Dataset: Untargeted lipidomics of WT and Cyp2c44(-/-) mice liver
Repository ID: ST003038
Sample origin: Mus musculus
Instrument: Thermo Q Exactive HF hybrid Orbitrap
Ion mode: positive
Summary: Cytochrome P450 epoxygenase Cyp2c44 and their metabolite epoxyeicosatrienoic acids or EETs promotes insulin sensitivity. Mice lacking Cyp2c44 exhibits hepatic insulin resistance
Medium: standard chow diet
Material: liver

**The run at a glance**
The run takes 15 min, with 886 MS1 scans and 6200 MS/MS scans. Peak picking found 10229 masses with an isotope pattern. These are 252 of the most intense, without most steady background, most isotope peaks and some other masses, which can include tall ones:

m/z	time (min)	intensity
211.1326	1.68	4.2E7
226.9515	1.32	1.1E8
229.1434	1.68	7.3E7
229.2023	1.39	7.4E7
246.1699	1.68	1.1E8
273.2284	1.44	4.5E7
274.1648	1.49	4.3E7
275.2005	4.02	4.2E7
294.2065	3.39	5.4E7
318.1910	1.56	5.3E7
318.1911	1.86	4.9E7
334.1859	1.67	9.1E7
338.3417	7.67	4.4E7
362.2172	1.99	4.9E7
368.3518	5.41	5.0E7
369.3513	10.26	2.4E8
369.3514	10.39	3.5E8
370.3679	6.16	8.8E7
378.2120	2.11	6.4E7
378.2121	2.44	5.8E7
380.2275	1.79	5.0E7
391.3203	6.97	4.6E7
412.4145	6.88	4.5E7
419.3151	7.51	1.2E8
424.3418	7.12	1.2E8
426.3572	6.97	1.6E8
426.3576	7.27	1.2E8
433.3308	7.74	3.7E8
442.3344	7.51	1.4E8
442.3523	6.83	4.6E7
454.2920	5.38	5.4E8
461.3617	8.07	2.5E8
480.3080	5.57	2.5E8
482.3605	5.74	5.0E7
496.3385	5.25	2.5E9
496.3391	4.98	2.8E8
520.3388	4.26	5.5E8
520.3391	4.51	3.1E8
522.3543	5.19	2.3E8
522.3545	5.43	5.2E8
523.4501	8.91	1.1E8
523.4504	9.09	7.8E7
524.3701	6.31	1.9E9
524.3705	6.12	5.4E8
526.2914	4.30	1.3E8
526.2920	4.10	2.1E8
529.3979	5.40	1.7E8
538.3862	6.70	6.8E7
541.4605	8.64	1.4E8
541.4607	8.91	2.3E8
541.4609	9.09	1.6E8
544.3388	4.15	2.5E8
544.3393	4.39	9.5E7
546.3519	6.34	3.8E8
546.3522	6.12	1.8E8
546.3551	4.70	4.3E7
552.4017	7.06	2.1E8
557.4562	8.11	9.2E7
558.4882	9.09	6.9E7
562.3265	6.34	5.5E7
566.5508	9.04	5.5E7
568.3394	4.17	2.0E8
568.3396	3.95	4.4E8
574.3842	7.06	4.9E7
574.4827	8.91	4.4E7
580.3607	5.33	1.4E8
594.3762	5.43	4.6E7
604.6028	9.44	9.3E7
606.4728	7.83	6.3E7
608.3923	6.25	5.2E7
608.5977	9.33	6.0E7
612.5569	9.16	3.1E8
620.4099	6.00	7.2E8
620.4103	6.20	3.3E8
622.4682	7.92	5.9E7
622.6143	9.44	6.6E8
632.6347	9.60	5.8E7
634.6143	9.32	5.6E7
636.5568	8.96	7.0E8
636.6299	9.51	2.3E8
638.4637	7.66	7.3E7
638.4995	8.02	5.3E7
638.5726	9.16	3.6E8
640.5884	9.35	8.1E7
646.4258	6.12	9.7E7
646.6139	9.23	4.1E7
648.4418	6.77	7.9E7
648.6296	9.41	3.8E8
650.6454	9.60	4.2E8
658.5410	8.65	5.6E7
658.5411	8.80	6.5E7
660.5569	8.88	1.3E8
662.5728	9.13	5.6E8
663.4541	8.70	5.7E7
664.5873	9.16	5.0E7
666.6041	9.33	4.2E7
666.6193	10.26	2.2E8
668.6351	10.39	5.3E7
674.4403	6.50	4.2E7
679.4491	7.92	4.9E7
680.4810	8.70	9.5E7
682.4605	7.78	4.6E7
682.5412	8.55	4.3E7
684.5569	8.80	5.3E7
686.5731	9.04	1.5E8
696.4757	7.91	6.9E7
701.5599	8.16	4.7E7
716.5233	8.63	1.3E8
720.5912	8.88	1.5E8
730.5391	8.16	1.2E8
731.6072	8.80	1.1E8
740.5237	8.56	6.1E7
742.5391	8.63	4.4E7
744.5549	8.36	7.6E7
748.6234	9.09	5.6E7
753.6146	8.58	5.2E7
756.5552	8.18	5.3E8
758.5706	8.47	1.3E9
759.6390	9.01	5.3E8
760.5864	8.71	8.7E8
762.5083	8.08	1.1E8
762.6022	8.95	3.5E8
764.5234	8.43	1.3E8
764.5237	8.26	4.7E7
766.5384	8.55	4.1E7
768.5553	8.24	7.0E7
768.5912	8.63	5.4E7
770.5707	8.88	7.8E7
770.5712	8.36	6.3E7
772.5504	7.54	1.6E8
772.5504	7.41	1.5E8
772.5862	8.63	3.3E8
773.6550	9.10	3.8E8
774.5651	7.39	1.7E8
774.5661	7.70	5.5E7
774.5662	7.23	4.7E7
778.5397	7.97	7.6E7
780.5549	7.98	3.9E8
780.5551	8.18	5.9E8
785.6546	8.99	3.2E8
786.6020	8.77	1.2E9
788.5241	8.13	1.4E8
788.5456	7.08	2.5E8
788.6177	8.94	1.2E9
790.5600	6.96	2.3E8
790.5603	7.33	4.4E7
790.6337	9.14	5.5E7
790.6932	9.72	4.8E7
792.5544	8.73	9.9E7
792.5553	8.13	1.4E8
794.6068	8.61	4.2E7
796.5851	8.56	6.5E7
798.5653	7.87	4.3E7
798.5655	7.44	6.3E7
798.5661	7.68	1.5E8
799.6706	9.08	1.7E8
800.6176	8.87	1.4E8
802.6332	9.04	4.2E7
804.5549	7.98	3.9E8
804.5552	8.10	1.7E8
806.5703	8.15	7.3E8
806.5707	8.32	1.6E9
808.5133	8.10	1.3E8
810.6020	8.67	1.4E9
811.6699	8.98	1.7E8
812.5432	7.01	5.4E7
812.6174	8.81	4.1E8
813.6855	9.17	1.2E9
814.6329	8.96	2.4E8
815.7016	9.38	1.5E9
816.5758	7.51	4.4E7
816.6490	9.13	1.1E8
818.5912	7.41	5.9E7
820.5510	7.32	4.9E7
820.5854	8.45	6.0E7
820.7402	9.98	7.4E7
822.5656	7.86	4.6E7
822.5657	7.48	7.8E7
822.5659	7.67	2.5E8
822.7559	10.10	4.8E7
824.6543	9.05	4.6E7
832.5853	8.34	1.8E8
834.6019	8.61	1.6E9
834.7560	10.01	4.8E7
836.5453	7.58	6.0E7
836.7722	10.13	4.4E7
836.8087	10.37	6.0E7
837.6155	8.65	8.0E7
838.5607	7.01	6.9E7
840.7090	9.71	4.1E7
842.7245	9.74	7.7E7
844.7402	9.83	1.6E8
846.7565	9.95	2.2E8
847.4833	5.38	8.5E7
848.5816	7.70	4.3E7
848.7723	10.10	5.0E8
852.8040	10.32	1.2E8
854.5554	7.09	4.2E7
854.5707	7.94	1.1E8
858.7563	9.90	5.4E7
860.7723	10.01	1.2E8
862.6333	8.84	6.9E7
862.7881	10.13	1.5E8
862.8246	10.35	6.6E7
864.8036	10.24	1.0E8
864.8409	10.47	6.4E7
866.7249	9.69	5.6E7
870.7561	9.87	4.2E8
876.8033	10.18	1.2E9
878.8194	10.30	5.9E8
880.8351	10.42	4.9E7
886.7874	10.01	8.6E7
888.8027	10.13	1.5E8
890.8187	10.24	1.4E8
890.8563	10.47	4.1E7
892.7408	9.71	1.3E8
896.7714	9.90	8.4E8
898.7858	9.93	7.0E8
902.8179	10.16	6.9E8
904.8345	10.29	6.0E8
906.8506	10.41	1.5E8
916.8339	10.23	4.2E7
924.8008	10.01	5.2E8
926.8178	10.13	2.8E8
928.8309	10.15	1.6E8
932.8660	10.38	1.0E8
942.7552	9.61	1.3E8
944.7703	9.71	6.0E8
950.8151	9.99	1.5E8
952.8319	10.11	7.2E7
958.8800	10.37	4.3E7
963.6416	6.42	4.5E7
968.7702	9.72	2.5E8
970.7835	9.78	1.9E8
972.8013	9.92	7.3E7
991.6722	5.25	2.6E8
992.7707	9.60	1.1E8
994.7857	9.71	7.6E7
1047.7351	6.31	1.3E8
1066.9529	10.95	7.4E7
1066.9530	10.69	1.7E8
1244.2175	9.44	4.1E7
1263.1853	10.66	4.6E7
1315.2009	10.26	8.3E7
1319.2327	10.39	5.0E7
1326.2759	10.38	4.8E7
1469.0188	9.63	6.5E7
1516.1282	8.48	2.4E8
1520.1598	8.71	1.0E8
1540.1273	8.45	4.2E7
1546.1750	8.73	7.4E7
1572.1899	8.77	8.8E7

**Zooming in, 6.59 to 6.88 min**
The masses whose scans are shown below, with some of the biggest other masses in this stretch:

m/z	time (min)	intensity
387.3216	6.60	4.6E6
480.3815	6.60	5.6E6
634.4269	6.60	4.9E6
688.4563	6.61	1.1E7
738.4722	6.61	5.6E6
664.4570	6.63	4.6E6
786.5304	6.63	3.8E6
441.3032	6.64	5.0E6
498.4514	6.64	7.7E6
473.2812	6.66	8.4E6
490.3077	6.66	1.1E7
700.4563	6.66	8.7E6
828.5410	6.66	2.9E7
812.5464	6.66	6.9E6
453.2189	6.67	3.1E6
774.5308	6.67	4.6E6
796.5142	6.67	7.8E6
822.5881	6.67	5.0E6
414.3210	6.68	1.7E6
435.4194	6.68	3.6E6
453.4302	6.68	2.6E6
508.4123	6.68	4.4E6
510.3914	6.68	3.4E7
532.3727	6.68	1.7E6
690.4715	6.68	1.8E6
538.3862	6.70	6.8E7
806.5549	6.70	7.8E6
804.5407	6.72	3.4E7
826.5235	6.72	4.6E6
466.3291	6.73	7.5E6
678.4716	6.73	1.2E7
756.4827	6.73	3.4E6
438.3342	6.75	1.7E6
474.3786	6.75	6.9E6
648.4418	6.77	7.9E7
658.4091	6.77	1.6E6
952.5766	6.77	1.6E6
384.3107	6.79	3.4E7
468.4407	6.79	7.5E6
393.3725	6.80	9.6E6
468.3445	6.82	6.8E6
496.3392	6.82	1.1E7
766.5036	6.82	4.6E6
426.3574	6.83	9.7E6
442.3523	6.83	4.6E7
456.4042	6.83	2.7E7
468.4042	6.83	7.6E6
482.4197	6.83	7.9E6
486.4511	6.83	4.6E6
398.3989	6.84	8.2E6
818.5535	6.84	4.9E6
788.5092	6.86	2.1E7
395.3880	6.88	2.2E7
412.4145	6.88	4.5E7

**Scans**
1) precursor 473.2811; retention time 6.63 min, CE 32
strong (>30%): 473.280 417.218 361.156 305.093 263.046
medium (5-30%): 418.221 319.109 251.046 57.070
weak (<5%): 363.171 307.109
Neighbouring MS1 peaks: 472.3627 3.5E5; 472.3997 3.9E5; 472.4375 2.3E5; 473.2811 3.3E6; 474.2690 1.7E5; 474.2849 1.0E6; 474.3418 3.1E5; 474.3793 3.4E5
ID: C28H42O4P+; most likely C28H41O4P as [M+H]+. No structure assigned. (p = 0.84).
Candidates for C28H41O4P [M+H]+, with the chance of each:
0.19 CC(C)(C)c1cc2c(c(C(C)(C)C)c1)OP(=O)(O)Oc1c-2cc(C(C)(C)C)cc1C(C)(C)C
0.03 CC(C)c1cc(C(C)(C)C)cc2c1OP(=O)(O)Oc1c(cc(C(C)(C)C)cc1C(C)(C)C)C2 (in silico)
0.78 other

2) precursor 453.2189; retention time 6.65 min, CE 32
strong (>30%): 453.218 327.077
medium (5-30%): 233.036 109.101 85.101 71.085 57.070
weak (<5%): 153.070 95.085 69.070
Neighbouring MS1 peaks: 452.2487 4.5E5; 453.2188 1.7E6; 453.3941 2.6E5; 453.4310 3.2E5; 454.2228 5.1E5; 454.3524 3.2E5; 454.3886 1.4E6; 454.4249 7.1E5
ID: Composition C27H34O4P+; not identified further. (p = 0.99)

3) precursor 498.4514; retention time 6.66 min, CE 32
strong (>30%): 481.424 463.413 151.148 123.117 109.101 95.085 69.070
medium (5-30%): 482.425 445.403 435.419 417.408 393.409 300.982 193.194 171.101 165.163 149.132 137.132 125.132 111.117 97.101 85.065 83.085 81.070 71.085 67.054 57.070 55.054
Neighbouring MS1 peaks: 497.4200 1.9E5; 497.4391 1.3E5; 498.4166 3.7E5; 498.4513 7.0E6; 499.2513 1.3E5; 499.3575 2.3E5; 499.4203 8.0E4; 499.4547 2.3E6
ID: Composition C30H60NO4+; not identified further. (p = 0.98)

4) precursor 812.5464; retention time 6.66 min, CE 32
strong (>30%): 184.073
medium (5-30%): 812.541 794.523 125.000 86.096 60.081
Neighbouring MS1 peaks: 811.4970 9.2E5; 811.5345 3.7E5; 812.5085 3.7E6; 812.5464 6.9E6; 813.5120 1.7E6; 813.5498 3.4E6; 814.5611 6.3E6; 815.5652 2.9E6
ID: C44H79NO10P+; most likely C44H78NO10P as [M+H]+. No structure assigned. (p = 0.71) Likely class: Glycerophospholipids.

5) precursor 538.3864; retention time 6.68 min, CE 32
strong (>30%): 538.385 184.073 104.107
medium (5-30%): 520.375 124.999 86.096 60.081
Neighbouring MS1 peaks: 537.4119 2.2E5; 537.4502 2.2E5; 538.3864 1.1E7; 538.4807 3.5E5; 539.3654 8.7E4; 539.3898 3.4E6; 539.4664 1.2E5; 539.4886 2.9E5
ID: lysophosphatidylcholine; LPC 19:0; C27H56NO7P; [M+H]+. Branching and the place of the chain on the backbone are not determined.

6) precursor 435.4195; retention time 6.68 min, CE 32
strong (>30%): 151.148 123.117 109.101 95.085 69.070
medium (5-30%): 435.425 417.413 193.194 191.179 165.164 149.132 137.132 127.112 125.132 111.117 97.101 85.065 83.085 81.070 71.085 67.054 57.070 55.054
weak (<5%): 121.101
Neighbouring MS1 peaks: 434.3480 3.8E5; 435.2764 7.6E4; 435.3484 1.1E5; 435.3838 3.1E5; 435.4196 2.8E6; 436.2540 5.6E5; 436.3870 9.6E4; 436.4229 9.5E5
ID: Appears at about the same time as scan 3, whose fragments include this mass, so it may be a piece formed before the scan. Without that clue: C29H55O2+; most likely C29H54O2 as [M+H]+. No structure assigned. (p = 0.76)

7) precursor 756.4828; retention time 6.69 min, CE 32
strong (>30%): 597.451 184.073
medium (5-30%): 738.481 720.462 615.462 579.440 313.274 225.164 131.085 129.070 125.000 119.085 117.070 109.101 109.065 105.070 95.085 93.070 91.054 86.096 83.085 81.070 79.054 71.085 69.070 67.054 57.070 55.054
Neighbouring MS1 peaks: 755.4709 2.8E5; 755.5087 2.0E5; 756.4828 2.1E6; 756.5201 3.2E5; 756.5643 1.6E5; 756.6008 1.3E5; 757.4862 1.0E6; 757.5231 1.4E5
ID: Ranked ion formulas (unconfirmed): C40H71NO10P+ 0.36. By mass alone: 95.085 C7H11+, 91.054 C7H7+, 86.096 C5H12N+, 81.070 C6H9+, 67.054 C5H7+.

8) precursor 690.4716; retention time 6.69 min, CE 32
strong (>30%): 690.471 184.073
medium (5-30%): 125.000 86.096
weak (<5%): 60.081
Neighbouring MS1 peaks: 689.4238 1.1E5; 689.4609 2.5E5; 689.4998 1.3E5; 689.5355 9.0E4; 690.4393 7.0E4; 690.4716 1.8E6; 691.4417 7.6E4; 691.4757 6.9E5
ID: Ranked ion formulas (unconfirmed): C36H69NO9P+ 0.71. If right, neutral C36H68NO9P, [M+H]+. By mass alone: 86.096 C5H12N+.

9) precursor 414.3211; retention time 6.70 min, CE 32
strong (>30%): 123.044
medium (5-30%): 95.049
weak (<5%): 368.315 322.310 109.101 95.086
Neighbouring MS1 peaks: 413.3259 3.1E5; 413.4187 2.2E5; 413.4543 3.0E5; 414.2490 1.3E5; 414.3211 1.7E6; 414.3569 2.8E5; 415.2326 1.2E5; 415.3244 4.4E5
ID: C23H44NO5+; most likely C23H40O5 as [M+NH4]+. No structure assigned. (p = 0.82)

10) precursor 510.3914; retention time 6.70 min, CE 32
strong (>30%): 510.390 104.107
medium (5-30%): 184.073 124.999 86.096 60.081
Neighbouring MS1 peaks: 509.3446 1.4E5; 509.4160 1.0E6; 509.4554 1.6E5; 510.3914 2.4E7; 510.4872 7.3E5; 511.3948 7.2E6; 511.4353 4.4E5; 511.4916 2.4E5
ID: [M+H]+ of LPC O-18:0, C26H56NO6P; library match, given at the level the spectrum supports.

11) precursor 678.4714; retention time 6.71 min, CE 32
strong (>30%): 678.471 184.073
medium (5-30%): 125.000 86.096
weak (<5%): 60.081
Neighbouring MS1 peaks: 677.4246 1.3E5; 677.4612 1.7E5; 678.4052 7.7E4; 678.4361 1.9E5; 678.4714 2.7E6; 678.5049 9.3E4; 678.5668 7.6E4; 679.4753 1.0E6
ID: Composition C35H69NO9P+; not identified further. (p = 0.98)

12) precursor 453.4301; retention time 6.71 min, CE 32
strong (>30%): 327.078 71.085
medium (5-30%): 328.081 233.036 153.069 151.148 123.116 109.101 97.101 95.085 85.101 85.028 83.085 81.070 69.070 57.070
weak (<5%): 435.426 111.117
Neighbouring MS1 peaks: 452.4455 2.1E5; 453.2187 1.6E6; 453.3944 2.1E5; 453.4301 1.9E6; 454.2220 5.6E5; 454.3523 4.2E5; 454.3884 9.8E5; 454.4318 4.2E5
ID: Best ion formula, uncertain: C29H57O3+. This ion alone may not settle the call. (p = 0.80) The spectrum may be mixed.

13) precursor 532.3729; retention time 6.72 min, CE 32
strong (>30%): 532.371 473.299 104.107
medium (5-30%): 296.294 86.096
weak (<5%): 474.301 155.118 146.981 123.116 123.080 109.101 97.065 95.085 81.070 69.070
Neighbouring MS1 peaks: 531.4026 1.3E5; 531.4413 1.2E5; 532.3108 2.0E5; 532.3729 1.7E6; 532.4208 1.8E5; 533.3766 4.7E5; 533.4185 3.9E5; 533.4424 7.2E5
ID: Elutes with scan 10, and together they fit one molecule, C26H56NO6P, as [M+H]+ there and [M+Na]+ here. [M+Na]+ of C26H56NO6P. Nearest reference: LPC O-18:0; the fit is partial.

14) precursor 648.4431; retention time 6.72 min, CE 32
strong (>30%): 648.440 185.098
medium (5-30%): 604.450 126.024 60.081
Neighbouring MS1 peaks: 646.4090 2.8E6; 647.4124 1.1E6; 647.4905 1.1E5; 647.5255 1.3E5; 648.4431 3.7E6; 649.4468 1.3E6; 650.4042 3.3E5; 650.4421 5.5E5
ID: Losses from the precursor: CO2 to 604.450. By mass alone: 60.081 C3H10N+.

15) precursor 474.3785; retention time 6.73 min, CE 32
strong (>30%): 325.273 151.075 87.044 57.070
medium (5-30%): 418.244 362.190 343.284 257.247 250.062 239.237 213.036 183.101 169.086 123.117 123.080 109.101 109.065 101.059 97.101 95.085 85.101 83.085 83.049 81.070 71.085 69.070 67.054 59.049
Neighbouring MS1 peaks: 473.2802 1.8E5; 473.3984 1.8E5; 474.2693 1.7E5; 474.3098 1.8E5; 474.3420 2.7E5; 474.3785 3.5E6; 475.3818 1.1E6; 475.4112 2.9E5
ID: C26H52NO6+; most likely C26H48O6 as [M+NH4]+. No structure assigned. (p = 0.72)

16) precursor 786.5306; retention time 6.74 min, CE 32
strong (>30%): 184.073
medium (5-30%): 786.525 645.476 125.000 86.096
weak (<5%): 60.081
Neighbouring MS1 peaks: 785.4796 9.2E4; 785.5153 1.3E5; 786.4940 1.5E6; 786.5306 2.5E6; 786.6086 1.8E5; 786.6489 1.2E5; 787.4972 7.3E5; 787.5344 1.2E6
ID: Probably PC 34:4;O2, C42H76NO10P, as [M+H]+. (p = 0.78)

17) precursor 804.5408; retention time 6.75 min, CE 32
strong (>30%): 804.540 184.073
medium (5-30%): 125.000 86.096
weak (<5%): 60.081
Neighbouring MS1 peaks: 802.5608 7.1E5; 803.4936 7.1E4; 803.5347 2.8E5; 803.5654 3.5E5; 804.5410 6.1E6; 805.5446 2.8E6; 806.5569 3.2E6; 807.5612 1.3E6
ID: Best ion formula, uncertain: C42H79NO11P+. This ion alone may not settle the call. (p = 0.69)

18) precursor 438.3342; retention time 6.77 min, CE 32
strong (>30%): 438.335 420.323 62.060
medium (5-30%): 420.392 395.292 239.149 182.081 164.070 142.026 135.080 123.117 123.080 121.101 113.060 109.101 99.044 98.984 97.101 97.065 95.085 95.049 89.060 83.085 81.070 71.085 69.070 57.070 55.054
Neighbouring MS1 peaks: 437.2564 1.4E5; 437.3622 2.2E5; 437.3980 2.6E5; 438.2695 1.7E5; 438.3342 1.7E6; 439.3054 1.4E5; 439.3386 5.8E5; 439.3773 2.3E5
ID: Ranked ion formulas (unconfirmed): C22H49NO5P+ 0.31; C24H44N3O4+ 0.19. Losses from the precursor: H2O to 420.323. By mass alone: 109.101 C8H13+, 95.085 C7H11+, 83.085 C6H11+, 69.070 C5H9+, 62.060 C2H8NO+.

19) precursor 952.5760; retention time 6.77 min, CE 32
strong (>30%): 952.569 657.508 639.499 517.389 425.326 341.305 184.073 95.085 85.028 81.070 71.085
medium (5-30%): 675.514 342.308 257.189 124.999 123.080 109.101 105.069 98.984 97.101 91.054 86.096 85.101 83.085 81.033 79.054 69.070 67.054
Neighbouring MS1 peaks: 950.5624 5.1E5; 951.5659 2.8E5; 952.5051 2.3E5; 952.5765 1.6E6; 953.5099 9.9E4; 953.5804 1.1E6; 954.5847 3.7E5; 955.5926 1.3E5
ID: By mass alone: 95.085 C7H11+, 86.096 C5H12N+, 85.028 C4H5O2+, 81.070 C6H9+, 71.085 C5H11+.

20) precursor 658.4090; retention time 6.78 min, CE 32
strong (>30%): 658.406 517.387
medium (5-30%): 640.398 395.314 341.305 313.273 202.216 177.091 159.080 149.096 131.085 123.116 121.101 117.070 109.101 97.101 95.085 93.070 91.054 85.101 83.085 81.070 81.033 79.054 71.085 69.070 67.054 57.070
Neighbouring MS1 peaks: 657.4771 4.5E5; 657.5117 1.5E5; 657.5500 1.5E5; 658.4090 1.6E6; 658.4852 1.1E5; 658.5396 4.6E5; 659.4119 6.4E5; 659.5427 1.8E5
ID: Ranked ion formulas (unconfirmed): C34H61NO9P+ 0.68; C41H56NO6+ 0.26. If right, neutral C34H60NO9P, [M+H]+. Losses from the precursor: H2O to 640.398, C2H8NO4P to 517.387. By mass alone: 131.085 C10H11+, 109.101 C8H13+, 95.085 C7H11+, 81.070 C6H9+, 57.070 C4H9+.

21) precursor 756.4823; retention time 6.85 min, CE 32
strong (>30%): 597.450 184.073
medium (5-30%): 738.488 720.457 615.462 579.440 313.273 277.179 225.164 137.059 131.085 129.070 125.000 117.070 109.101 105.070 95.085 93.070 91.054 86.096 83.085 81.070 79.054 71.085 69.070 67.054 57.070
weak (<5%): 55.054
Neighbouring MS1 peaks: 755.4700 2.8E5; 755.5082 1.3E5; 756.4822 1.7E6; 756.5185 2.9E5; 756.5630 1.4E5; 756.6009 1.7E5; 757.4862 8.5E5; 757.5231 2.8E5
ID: Ranked ion formulas (unconfirmed): C40H71NO10P+ 0.27. Losses from the precursor: C2H8NO4P to 615.462. By mass alone: 95.085 C7H11+, 91.054 C7H7+, 86.096 C5H12N+, 81.070 C6H9+, 67.054 C5H7+.

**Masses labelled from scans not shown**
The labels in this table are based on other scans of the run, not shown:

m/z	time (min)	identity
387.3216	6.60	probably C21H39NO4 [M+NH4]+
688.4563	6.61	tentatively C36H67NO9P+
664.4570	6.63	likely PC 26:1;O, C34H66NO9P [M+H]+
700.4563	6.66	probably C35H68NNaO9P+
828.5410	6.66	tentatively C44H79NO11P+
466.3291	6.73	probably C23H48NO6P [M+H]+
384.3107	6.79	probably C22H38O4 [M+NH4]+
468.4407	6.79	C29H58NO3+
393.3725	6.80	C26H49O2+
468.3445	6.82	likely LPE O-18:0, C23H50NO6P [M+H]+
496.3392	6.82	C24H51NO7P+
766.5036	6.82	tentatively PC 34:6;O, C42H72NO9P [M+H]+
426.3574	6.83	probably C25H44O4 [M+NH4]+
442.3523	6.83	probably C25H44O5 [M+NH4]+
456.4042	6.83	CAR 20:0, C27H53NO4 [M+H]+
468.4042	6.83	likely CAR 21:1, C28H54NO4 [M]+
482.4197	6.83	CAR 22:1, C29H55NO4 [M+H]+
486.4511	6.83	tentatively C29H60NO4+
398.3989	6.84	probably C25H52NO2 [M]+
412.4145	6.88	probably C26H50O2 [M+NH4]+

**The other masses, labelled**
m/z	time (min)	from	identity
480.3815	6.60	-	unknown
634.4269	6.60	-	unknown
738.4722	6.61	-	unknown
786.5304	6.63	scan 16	likely PC 34:4;O2, C42H76NO10P [M+H]+
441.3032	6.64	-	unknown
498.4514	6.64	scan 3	C30H60NO4+
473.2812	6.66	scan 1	probably C28H41O4P [M+H]+
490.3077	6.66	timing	probably [M+NH4]+ of the molecule that gives 473.2812 (C28H41O4P)
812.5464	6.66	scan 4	probably C44H78NO10P [M+H]+
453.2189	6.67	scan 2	C27H34O4P+
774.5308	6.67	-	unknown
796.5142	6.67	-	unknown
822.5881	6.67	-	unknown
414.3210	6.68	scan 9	probably C23H40O5 [M+NH4]+
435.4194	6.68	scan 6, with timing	C29H55O2+, probably an in-source fragment of the molecule that gives 498.4514 (C30H60NO4+)
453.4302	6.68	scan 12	tentatively C29H57O3+ (the spectrum may be mixed)
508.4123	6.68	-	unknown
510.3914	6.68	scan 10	putatively LPC O-18:0, C26H56NO6P [M+H]+
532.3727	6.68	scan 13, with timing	probably [M+Na]+ of the molecule that gives 510.3914 (putatively LPC O-18:0)
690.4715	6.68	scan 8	unknown
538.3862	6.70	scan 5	LPC 19:0, C27H56NO7P [M+H]+
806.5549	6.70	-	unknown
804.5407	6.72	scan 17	tentatively C42H79NO11P+
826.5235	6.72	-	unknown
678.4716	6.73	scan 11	C35H69NO9P+
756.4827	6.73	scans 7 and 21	unknown
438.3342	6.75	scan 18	unknown
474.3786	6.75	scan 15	probably C26H48O6 [M+NH4]+
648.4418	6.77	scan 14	unknown
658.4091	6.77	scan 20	unknown
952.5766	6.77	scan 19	unknown
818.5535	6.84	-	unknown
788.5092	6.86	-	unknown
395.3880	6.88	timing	probably [M+H]+ of the molecule that gives 412.4145 (C26H50O2)

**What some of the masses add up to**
- At 6.66 min, 2 masses probably come from one molecule, C28H41O4P: 473.2812 [M+H]+ and 490.3077 [M+NH4]+.
- At 6.68 min, 2 masses probably come from one molecule, putatively LPC O-18:0 (C26H56NO6P): 510.3914 [M+H]+ and 532.3727 [M+Na]+.
- At 6.88 min, 2 masses probably come from one molecule, C26H50O2: 412.4145 [M+NH4]+ and 395.3880 [M+H]+.